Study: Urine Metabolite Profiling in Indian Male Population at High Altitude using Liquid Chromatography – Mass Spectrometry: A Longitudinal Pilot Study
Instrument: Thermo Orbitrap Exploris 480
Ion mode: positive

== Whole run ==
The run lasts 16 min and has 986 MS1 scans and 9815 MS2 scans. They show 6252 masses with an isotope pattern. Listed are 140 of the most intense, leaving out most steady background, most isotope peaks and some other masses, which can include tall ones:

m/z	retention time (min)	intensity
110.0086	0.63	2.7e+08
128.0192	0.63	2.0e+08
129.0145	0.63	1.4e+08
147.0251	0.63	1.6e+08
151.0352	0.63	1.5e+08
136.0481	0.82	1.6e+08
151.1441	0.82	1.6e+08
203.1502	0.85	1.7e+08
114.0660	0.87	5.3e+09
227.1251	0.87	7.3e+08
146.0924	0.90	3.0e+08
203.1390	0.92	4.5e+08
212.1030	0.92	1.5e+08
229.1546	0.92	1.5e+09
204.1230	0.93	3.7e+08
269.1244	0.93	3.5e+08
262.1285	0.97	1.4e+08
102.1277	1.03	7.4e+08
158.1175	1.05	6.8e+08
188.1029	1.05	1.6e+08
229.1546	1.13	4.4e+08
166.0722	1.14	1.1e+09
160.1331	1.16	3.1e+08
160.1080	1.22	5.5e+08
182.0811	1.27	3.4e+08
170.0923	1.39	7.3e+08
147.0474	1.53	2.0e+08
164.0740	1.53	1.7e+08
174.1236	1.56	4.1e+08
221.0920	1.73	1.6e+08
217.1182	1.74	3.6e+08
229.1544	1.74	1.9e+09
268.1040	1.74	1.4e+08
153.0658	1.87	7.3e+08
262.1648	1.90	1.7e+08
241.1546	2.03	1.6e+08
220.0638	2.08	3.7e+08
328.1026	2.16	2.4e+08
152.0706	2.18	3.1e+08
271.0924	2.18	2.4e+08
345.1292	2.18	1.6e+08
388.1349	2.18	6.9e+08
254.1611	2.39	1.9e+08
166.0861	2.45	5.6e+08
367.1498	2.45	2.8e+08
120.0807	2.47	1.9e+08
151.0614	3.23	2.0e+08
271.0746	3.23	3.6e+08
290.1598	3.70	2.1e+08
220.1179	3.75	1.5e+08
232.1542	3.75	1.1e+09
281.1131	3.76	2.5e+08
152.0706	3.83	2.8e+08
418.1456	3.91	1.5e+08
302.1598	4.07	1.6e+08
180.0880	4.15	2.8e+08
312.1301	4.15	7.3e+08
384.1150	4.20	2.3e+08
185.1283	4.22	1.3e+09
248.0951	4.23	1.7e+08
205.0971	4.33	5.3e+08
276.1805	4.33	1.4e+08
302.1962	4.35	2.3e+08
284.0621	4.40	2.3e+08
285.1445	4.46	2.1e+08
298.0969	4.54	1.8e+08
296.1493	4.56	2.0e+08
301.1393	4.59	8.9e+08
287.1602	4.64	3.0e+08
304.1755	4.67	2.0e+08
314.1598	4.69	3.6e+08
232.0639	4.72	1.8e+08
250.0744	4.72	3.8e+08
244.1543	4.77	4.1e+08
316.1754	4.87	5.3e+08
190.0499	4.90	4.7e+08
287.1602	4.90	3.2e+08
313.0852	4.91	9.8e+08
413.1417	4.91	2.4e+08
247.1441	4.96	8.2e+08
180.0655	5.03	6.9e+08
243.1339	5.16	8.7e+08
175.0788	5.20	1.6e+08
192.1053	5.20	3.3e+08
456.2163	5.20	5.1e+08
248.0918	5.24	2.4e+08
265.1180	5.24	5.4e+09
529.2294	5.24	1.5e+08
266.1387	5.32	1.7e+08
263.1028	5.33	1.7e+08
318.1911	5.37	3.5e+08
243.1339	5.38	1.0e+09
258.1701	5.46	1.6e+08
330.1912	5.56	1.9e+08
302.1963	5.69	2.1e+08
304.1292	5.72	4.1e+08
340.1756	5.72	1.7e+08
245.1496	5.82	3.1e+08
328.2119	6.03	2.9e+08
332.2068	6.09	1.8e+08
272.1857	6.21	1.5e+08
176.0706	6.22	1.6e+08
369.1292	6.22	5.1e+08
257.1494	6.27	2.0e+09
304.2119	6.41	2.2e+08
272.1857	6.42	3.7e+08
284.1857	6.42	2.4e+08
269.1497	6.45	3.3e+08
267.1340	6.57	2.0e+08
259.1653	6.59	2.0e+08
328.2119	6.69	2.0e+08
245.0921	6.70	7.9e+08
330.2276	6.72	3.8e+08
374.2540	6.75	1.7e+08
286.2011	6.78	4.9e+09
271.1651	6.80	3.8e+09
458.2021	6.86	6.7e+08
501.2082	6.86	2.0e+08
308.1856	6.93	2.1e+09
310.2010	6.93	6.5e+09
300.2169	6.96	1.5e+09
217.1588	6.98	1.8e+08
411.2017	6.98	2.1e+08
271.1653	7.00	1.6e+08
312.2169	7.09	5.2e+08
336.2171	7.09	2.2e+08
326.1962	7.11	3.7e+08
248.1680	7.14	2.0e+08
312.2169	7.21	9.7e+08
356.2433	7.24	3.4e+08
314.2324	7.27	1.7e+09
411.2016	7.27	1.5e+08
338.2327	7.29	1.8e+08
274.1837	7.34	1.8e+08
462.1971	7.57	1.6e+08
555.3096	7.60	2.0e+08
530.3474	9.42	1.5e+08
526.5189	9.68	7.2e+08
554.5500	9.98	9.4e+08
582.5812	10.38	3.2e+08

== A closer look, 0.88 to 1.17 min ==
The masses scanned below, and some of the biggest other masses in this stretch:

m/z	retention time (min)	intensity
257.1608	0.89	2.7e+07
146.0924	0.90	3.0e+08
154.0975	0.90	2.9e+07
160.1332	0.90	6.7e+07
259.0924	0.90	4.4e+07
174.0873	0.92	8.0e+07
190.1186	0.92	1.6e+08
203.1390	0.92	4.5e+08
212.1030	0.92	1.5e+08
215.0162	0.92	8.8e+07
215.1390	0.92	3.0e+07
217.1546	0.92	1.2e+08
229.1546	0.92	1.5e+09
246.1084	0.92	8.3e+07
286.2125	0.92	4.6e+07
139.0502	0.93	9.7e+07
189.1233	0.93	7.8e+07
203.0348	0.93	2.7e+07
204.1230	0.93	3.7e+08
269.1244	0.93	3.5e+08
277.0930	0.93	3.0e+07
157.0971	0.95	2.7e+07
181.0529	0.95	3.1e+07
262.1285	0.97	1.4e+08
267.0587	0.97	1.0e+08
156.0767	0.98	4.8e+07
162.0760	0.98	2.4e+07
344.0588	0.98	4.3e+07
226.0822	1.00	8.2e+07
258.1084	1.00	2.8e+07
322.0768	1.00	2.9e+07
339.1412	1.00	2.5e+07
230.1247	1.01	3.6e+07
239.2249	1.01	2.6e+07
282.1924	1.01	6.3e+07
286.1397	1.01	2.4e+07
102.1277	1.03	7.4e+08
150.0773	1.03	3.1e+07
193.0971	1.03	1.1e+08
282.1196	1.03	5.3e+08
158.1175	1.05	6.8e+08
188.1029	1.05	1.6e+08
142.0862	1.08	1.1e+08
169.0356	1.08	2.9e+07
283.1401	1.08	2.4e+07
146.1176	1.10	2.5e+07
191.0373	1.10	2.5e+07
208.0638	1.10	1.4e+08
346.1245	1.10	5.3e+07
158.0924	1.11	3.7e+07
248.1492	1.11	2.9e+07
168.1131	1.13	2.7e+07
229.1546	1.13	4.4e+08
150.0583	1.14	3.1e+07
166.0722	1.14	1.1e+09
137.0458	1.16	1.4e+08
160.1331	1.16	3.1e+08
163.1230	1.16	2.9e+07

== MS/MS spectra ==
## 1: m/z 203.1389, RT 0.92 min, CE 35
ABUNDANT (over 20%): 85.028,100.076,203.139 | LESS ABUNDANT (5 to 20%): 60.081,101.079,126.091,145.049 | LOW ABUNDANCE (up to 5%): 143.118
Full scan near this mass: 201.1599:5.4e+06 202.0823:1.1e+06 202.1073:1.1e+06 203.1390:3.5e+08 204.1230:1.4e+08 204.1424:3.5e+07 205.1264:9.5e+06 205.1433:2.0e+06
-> Ion formula C9H19N2O3+; adduct and structure open. Confidence 0.98.
Candidates for C9H18N2O3 [M+H]+, with the chance of each: N-Acetylisoputreanine, CC(=O)NCCCNCCCC(=O)O 0.18 | something else 0.82
Fragment ions: m/z 60.081 C3H10N+ | m/z 85.028 C4H5O2+ | m/z 100.076 C5H10NO+ | m/z 126.091 C7H12NO+ (C2H7NO2 lost) | m/z 143.118 C7H15N2O+ (C2H4O2 lost) | m/z 203.139 C9H19N2O3+ precursor

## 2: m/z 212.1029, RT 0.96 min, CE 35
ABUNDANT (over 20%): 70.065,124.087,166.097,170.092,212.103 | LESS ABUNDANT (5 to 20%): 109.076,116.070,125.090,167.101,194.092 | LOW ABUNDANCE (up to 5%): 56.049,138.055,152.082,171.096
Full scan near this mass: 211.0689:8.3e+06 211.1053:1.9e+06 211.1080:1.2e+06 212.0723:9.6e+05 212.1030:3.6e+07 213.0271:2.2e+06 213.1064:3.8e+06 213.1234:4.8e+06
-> Ion C9H14N3O3+, likely [M+H]+ of C9H13N3O3; structure open. Confidence 0.99. Class: Carboxylic acids and derivatives.
Candidates for C9H13N3O3 [M+H]+, with the chance of each: N-Acetyl-1-methyl-histidine, CC(=O)NC(Cc1cn(C)cn1)C(=O)O 0.07 | N-Acetyl-3-methylhistidine, CC(=O)NC(Cc1cncn1C)C(=O)O 0.05 | something else 0.88
Fragment ions: m/z 56.049 C3H6N+ | m/z 70.065 C4H8N+ | m/z 109.076 C6H9N2+ | m/z 116.070 C5H10NO2+ (C4H4N2O lost) | m/z 124.087 C6H10N3+ (C3H4O3 lost) | m/z 138.055 C7H8NO2+ (C2H6N2O lost) | m/z 152.082 C7H10N3O+ (C2H4O2 lost) | m/z 166.097 C8H12N3O+ (CH2O2 lost) | m/z 170.092 C7H12N3O2+ (C2H2O lost) | m/z 194.092 C9H12N3O2+ (H2O lost) | m/z 212.103 C9H14N3O3+ precursor

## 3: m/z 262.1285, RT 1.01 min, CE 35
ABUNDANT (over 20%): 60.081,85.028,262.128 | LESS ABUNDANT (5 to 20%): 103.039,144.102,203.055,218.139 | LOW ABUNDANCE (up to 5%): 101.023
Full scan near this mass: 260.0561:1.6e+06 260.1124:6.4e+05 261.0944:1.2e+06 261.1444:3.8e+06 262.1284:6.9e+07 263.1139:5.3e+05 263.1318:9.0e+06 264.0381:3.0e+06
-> CAR 4:1;O2, C11H19NO6, [M+H]+ (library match). Class: acylcarnitine.
Fragment ions: m/z 60.081 C3H10N+ | m/z 85.028 C4H5O2+ | m/z 101.023 C4H5O3+ | m/z 103.039 C4H7O3+ | m/z 144.102 C7H14NO2+ | m/z 203.055 C8H11O6+ (C3H9N lost) | m/z 262.128 C11H20NO6+ precursor

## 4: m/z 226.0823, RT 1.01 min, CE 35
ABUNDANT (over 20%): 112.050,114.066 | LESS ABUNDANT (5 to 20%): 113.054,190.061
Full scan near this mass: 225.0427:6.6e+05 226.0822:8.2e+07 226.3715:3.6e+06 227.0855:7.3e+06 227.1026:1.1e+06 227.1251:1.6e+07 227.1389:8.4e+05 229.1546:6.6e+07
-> Ion C9H12N3O4+, likely [M+H]+ of C9H11N3O4; structure open. Confidence 0.80.
Candidates for C9H11N3O4 [M+H]+, with the chance of each: Ancitabine, N=c1ccn2c(n1)OC1C(O)C(CO)OC12 0.27 | 3'-deoxy-3',4'-didehydro-cytidine, Nc1ccn(C2OC(CO)=CC2O)c(=O)n1 0.14 | N=c1ccn2c(n1)OCC1C(O)C(O)OC12 0.11 | something else 0.48
Fragment ions: m/z 112.050 C4H6N3O+ | m/z 114.066 C4H8N3O+ | m/z 190.061 C9H8N3O2+ (2 H2O lost)

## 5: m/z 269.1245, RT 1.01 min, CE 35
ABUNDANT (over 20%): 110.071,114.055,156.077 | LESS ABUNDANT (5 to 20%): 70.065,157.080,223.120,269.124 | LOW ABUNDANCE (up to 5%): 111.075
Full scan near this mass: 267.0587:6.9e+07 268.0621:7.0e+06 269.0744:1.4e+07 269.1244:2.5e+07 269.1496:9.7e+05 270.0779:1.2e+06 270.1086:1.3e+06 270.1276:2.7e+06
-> Putatively N-Acetyl-L-carnosine (C11H16N4O4, [M+H]+): CC(=O)NCCC(=O)NC(Cc1cnc[nH]1)C(=O)O. Belongs to Peptidomimetics.
Fragment ions: m/z 110.071 C5H8N3+ histidine immonium | m/z 114.055 C5H8NO2+ from *C(=O)CCNC(C)=O | m/z 156.077 C6H10N3O2+ from *NC(Cc1cnc[nH]1)C(=O)O | m/z 223.120 C10H15N4O2+ (CH2O2 lost) | m/z 269.124 C11H17N4O4+ precursor

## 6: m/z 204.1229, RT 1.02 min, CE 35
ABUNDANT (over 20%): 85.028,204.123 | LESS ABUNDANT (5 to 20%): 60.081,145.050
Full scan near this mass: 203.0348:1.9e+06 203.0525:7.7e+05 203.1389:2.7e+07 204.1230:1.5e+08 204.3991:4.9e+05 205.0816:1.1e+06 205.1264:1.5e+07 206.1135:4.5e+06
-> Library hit: Acetylcarnitine; C9H18NO4; [M]+; CC(=O)OC(CC(=O)O)C[N+](C)(C)C. Compound class: Lipids and lipid-like molecules > Fatty Acyls.
Fragment ions: m/z 60.081 C3H10N+ protonated trimethylamine | m/z 85.028 C4H5O2+ acylcarnitine marker | m/z 145.050 C6H9O4+ from *CC(CC(=O)O)OC(C)=O | m/z 204.123 C9H18NO4+ precursor

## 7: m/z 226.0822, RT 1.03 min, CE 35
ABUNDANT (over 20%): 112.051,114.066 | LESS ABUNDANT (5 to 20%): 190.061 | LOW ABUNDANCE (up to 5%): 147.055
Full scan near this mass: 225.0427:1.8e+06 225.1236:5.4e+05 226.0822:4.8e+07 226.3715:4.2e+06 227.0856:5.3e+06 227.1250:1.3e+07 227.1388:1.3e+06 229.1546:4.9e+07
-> Ion C9H12N3O4+, likely [M+H]+ of C9H11N3O4; structure open. Confidence 0.80.
Candidates for C9H11N3O4 [M+H]+, with the chance of each: Ancitabine, N=c1ccn2c(n1)OC1C(O)C(CO)OC12 0.27 | 3'-deoxy-3',4'-didehydro-cytidine, Nc1ccn(C2OC(CO)=CC2O)c(=O)n1 0.14 | N=c1ccn2c(n1)OCC1C(O)C(O)OC12 0.11 | something else 0.48
Fragment ions: m/z 112.051 C4H6N3O+ | m/z 114.066 C4H8N3O+ | m/z 147.055 C8H7N2O+ (CH5NO3 lost) | m/z 190.061 C9H8N3O2+ (2 H2O lost)

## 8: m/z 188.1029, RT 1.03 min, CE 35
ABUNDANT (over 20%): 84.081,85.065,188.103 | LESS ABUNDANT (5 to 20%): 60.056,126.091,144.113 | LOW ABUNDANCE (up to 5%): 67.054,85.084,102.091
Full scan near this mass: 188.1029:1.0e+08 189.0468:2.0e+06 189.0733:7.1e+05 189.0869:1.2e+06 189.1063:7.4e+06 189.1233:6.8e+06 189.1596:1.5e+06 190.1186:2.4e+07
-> Ion formula C7H14N3O3+; adduct and structure open. Confidence 1.00. Class: Carboxylic acids and derivatives.
Fragment ions: m/z 67.054 C5H7+ | m/z 84.081 C5H10N+ | m/z 85.065 C5H9O+ | m/z 102.091 C5H12NO+ (C2H2N2O2 lost) | m/z 144.113 C6H14N3O+ (CO2 lost) | m/z 188.103 C7H14N3O3+ precursor

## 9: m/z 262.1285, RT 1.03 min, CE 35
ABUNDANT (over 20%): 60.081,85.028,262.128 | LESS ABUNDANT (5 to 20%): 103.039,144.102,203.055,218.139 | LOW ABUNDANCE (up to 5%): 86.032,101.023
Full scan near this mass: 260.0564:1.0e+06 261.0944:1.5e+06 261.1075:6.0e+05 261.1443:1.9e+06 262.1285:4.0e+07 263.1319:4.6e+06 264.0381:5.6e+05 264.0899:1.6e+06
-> C11H19NO6, seen as [M+H]+: CAR 4:1;O2. Compound class: acylcarnitine.
Fragment ions: m/z 60.081 C3H10N+ | m/z 85.028 C4H5O2+ | m/z 101.023 C4H5O3+ | m/z 103.039 C4H7O3+ | m/z 144.102 C7H14NO2+ | m/z 203.055 C8H11O6+ (C3H9N lost) | m/z 262.128 C11H20NO6+ precursor

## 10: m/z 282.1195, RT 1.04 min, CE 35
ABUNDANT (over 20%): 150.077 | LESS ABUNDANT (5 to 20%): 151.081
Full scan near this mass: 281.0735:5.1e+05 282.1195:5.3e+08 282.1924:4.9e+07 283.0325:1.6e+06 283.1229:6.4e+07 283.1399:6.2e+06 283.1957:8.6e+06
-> Ion formula C11H16N5O4+; adduct and structure open. Confidence 0.91. Class: Purine nucleosides.
Fragment ions: m/z 150.077 C6H8N5+

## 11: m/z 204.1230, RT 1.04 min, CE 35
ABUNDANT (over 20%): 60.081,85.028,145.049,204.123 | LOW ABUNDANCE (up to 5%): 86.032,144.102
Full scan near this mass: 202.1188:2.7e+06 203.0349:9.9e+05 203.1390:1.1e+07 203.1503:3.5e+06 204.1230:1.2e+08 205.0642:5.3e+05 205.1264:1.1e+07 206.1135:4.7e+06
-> Putatively Acetylcarnitine (C9H18NO4, [M]+): CC(=O)OC(CC(=O)O)C[N+](C)(C)C In shorthand, CAR 2:0. Compound class: Fatty Acyls.
Fragment ions: m/z 60.081 C3H10N+ protonated trimethylamine | m/z 85.028 C4H5O2+ acylcarnitine marker | m/z 144.102 C7H14NO2+ (C2H4O2 lost) | m/z 145.049 C6H9O4+ from *CC(CC(=O)O)OC(C)=O | m/z 204.123 C9H18NO4+ precursor

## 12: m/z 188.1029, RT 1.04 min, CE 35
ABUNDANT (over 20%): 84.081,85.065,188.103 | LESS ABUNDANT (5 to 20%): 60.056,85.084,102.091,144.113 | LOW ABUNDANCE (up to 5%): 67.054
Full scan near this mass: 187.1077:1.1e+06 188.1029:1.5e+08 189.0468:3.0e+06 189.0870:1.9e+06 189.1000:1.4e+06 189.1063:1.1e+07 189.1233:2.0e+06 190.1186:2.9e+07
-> Ion formula C7H14N3O3+; adduct and structure open. Confidence 1.00. Class: Carboxylic acids and derivatives.
Fragment ions: m/z 67.054 C5H7+ | m/z 84.081 C5H10N+ | m/z 85.065 C5H9O+ | m/z 102.091 C5H12NO+ (C2H2N2O2 lost) | m/z 144.113 C6H14N3O+ (CO2 lost) | m/z 188.103 C7H14N3O3+ precursor

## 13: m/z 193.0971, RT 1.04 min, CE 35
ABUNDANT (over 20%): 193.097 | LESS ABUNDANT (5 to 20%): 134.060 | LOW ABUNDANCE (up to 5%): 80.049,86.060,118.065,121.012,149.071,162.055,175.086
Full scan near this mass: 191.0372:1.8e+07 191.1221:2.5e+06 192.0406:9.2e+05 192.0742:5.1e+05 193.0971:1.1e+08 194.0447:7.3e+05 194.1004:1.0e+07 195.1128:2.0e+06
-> C10H12N2O2, seen as [M+H]+. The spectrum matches 3-Hydroxycotinine, CN1C(=O)C(O)CC1c1cccnc1 (MSI level 2). Class: Organoheterocyclic compounds > Pyridines and derivatives.
Fragment ions: m/z 80.049 C5H6N+ from *c1cccnc1 | m/z 86.060 C4H8NO+ | m/z 118.065 C8H8N+ (C2H5NO2 lost) | m/z 134.060 C8H8NO+ (C2H5NO lost) | m/z 149.071 C8H9N2O+ (C2H4O lost) | m/z 162.055 C9H8NO2+ (CH5N lost) | m/z 175.086 C10H11N2O+ (H2O lost) | m/z 193.097 C10H13N2O2+ precursor

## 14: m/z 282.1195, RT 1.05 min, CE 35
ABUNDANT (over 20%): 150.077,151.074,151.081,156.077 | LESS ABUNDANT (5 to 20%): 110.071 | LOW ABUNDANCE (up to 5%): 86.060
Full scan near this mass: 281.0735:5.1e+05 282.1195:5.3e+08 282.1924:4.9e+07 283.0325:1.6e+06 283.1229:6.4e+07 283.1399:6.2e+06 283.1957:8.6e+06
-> Ion formula C11H16N5O4+; adduct and structure open. Confidence 0.98. Class: Purine nucleosides.
Fragment ions: m/z 86.060 C4H8NO+ | m/z 110.071 C5H8N3+ | m/z 150.077 C6H8N5+ | m/z 151.074 C7H9N3O+• | m/z 156.077 C6H10N3O2+

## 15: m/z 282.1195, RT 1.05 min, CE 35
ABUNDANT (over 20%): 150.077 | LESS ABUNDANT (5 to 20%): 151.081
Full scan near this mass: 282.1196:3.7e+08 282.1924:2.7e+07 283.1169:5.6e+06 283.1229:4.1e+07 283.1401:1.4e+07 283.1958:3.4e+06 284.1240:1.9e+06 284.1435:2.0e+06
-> Ion formula C11H16N5O4+; adduct and structure open. Confidence 0.99. Class: Purine nucleosides.
Fragment ions: m/z 150.077 C6H8N5+

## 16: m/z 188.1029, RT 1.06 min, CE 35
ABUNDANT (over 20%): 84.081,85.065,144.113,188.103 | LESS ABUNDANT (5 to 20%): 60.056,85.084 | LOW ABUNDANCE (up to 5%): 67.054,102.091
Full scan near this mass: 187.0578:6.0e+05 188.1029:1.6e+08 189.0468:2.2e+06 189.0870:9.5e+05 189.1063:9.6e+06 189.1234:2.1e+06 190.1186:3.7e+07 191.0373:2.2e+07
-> Ion formula C7H14N3O3+; adduct and structure open. Confidence 1.00. Class: Carboxylic acids and derivatives.
Candidates for C7H13N3O3 [M+H]+, with the chance of each: 5-guanidino-3-methyl-2-oxopentanoic acid, CC(CCNC(=N)N)C(=O)C(=O)O 0.16 | 6-(diaminomethylideneamino)-2-oxohexanoic acid, NC(N)=NCCCCC(=O)C(=O)O 0.11 | something else 0.73
Fragment ions: m/z 67.054 C5H7+ | m/z 84.081 C5H10N+ | m/z 85.065 C5H9O+ | m/z 102.091 C5H12NO+ (C2H2N2O2 lost) | m/z 144.113 C6H14N3O+ (CO2 lost) | m/z 188.103 C7H14N3O3+ precursor

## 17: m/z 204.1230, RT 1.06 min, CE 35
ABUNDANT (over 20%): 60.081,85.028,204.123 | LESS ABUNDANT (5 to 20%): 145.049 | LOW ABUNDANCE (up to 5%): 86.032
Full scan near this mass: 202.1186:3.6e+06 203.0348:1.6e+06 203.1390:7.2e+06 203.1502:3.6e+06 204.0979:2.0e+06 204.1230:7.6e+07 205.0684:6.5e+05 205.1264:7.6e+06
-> [M]+, C9H18NO4, CC(=O)OC(CC(=O)O)C[N+](C)(C)C, Acetylcarnitine [level 2]. (Lipids and lipid-like molecules / Fatty Acyls).
Fragment ions: m/z 60.081 C3H10N+ protonated trimethylamine | m/z 85.028 C4H5O2+ acylcarnitine marker | m/z 145.049 C6H9O4+ from *CC(CC(=O)O)OC(C)=O | m/z 204.123 C9H18NO4+ precursor

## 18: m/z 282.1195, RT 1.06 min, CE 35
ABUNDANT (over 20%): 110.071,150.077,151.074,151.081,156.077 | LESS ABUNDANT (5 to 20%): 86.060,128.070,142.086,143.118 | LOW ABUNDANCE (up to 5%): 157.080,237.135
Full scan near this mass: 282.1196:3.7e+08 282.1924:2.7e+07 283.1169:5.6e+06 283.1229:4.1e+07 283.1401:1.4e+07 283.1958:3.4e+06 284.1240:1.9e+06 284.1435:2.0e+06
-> Ion formula C11H16N5O4+; adduct and structure open. Confidence 1.00. Class: Purine nucleosides.
Fragment ions: m/z 86.060 C4H8NO+ | m/z 110.071 C5H8N3+ | m/z 128.070 C6H10NO2+ | m/z 142.086 C7H12NO2+ | m/z 150.077 C6H8N5+ | m/z 151.074 C7H9N3O+• | m/z 156.077 C6H10N3O2+

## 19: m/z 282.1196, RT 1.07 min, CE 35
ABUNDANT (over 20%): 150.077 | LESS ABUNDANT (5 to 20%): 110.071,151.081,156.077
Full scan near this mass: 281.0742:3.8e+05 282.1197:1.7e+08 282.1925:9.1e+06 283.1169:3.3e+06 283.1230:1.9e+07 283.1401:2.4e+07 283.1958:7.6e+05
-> Ion formula C11H16N5O4+; adduct and structure open. Confidence 0.99. Class: Purine nucleosides.
Fragment ions: m/z 110.071 C5H8N3+ | m/z 150.077 C6H8N5+ | m/z 156.077 C6H10N3O2+

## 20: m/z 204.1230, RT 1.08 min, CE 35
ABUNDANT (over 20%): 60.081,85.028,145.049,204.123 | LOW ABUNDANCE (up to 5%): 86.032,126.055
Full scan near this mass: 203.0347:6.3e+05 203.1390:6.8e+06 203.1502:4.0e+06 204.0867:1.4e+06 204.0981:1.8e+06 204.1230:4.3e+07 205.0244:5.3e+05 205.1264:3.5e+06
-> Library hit: Acetylcarnitine; C9H18NO4; [M]+; C(CC(=O)O)(C[N+](C)(C)C)OC(C)=O. Lipid shorthand: CAR 2:0. Compound class: Fatty Acyls.
Fragment ions: m/z 60.081 C3H10N+ protonated trimethylamine | m/z 85.028 C4H5O2+ acylcarnitine marker | m/z 145.049 C6H9O4+ from *CC(CC(=O)O)OC(C)=O | m/z 204.123 C9H18NO4+ precursor

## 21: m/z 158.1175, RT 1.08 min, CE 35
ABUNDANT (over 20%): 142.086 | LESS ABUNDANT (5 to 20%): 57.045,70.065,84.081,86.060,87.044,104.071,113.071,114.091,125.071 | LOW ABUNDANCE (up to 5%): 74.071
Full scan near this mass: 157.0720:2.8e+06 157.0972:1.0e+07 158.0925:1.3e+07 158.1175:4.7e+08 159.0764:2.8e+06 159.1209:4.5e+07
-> Ion formula C8H16NO2+; adduct and structure open. Confidence 1.00.
Candidates for C8H16NO2 [M]+, with the chance of each: methyl (2S)-1,1-dimethylpyrrolidin-1-ium-2-carboxylate, COC(=O)C1CCC[N+]1(C)C 0.18 | something else 0.82
Fragment ions: m/z 70.065 C4H8N+ (C4H8O2 lost) | m/z 84.081 C5H10N+ (C3H6O2 lost) | m/z 86.060 C4H8NO+ (C4H8O lost) | m/z 87.044 C4H7O2+ (C4H9N lost) | m/z 104.071 C4H10NO2+ (C4H6 lost) | m/z 114.091 C6H12NO+ (C2H4O lost) | m/z 142.086 C7H12NO2+ (CH4 lost)

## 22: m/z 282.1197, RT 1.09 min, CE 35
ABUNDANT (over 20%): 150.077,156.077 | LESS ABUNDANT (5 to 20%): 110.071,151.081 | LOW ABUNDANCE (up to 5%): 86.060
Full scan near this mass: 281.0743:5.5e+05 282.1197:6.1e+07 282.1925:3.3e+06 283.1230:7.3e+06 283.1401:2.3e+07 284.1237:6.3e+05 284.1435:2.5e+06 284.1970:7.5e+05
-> Ion formula C11H16N5O4+; adduct and structure open. Confidence 1.00. Class: Purine nucleosides.
Fragment ions: m/z 86.060 C4H8NO+ | m/z 110.071 C5H8N3+ | m/z 150.077 C6H8N5+ | m/z 156.077 C6H10N3O2+

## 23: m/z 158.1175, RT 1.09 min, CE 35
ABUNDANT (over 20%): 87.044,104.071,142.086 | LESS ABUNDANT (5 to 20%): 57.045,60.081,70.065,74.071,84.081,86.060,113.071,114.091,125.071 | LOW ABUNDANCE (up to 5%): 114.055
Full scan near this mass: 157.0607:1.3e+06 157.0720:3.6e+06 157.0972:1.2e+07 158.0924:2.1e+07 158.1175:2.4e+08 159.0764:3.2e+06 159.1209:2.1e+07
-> Ion formula C8H16NO2+; adduct and structure open. Confidence 0.95.
Fragment ions: m/z 60.081 C3H10N+ (C5H6O2 lost) | m/z 70.065 C4H8N+ (C4H8O2 lost) | m/z 84.081 C5H10N+ (C3H6O2 lost) | m/z 86.060 C4H8NO+ (C4H8O lost) | m/z 87.044 C4H7O2+ (C4H9N lost) | m/z 104.071 C4H10NO2+ (C4H6 lost) | m/z 114.055 C5H8NO2+ (C3H8 lost) | m/z 114.091 C6H12NO+ (C2H4O lost) | m/z 142.086 C7H12NO2+ (CH4 lost)

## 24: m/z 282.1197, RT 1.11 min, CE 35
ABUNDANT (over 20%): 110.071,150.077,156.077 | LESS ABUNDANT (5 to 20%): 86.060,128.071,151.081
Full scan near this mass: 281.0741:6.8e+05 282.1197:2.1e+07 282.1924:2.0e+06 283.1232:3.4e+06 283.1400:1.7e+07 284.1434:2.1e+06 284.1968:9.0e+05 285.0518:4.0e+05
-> Ion formula C11H16N5O4+; adduct and structure open. Confidence 1.00. Class: Purine nucleosides.
Fragment ions: m/z 86.060 C4H8NO+ | m/z 110.071 C5H8N3+ | m/z 128.071 C6H10NO2+ | m/z 150.077 C6H8N5+ | m/z 156.077 C6H10N3O2+

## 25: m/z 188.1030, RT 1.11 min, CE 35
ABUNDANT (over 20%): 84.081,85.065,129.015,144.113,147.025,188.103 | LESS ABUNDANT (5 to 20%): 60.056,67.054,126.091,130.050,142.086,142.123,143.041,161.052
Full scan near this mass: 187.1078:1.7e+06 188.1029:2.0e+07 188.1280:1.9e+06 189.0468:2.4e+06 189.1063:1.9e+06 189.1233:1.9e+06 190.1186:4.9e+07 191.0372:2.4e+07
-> Ion formula C7H14N3O3+; adduct and structure open. Confidence 1.00.
Candidates for C7H13N3O3 [M+H]+, with the chance of each: 5-guanidino-3-methyl-2-oxopentanoic acid, CC(CCNC(=N)N)C(=O)C(=O)O 0.15 | 6-(diaminomethylideneamino)-2-oxohexanoic acid, NC(N)=NCCCCC(=O)C(=O)O 0.11 | something else 0.74
Fragment ions: m/z 67.054 C5H7+ | m/z 84.081 C5H10N+ | m/z 85.065 C5H9O+ | m/z 130.050 C5H8NO3+ (C2H6N2 lost) | m/z 144.113 C6H14N3O+ (CO2 lost) | m/z 188.103 C7H14N3O3+ precursor

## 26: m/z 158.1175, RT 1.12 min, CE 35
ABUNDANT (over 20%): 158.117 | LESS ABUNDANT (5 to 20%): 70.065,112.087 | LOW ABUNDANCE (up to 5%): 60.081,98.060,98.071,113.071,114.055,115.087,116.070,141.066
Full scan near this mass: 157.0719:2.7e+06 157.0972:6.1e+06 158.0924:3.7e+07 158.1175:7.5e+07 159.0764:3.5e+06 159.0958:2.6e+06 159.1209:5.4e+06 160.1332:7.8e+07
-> Ion C8H16NO2+, likely [M+H]+ of C8H15NO2; structure open.

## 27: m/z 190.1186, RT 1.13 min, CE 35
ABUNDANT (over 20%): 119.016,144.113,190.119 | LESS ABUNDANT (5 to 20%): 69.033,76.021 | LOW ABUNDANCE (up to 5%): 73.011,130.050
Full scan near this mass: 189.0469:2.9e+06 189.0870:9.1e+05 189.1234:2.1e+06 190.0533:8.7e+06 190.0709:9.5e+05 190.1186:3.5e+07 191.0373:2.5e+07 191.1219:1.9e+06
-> Best ion formula, uncertain: C7H16N3O3+. Some main peaks are unassigned, so the spectrum may be mixed.

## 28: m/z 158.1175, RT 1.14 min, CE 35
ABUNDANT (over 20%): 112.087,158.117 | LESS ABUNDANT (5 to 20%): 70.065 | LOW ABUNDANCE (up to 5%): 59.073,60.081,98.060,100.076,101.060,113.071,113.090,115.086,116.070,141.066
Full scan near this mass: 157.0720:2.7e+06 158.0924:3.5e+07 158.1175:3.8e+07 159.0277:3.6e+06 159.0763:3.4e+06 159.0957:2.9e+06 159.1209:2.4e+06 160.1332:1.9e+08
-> Ion C8H16NO2+, likely [M+H]+ of C8H15NO2; structure open. The spectrum may be mixed.

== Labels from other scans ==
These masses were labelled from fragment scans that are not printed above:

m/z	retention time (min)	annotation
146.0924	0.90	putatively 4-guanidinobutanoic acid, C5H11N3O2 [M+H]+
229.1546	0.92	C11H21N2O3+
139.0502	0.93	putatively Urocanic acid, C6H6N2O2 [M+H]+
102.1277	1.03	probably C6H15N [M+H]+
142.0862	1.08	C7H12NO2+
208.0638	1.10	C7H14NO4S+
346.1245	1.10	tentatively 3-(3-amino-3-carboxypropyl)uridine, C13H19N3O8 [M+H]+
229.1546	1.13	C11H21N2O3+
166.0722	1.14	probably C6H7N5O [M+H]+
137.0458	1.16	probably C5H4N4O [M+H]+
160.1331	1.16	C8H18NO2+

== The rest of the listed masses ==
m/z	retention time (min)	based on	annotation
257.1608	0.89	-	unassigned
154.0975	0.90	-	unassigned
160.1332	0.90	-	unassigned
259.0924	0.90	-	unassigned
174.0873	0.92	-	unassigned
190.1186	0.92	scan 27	tentatively C7H16N3O3+ (the spectrum may be mixed)
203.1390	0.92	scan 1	C9H19N2O3+
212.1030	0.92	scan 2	probably C9H13N3O3 [M+H]+
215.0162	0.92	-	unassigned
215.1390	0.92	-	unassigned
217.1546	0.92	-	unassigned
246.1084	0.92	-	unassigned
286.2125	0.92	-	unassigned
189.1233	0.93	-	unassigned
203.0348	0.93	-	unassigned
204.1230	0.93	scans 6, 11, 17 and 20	putatively Acetylcarnitine, C9H18NO4 [M]+
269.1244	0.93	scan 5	putatively N-Acetyl-L-carnosine, C11H16N4O4 [M+H]+
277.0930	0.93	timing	probably [2M+H]+ of the molecule that gives 139.0502 (putatively Urocanic acid)
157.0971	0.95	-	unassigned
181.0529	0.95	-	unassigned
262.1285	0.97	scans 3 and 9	putatively CAR 4:1;O2, C11H19NO6 [M+H]+
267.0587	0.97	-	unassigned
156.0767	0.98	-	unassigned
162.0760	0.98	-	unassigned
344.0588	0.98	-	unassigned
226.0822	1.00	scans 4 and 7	probably C9H11N3O4 [M+H]+
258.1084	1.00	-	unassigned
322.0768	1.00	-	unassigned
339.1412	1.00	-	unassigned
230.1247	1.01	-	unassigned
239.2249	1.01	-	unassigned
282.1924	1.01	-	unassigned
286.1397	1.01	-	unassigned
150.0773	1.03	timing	probably an in-source fragment of the molecule that gives 282.1196 (C11H16N5O4+)
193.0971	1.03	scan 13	putatively 3-Hydroxycotinine, C10H12N2O2 [M+H]+
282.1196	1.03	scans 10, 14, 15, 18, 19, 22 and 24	C11H16N5O4+
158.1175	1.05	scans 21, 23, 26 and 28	probably C8H15NO2 [M+H]+
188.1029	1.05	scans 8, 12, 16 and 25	C7H14N3O3+
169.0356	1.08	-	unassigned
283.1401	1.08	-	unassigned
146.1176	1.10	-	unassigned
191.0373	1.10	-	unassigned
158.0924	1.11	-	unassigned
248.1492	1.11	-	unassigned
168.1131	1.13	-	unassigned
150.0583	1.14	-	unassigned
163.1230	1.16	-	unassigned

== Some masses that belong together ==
- At 0.93 min, 2 masses probably come from one molecule, putatively Urocanic acid (C6H6N2O2): 139.0502 [M+H]+ and 277.0930 [2M+H]+.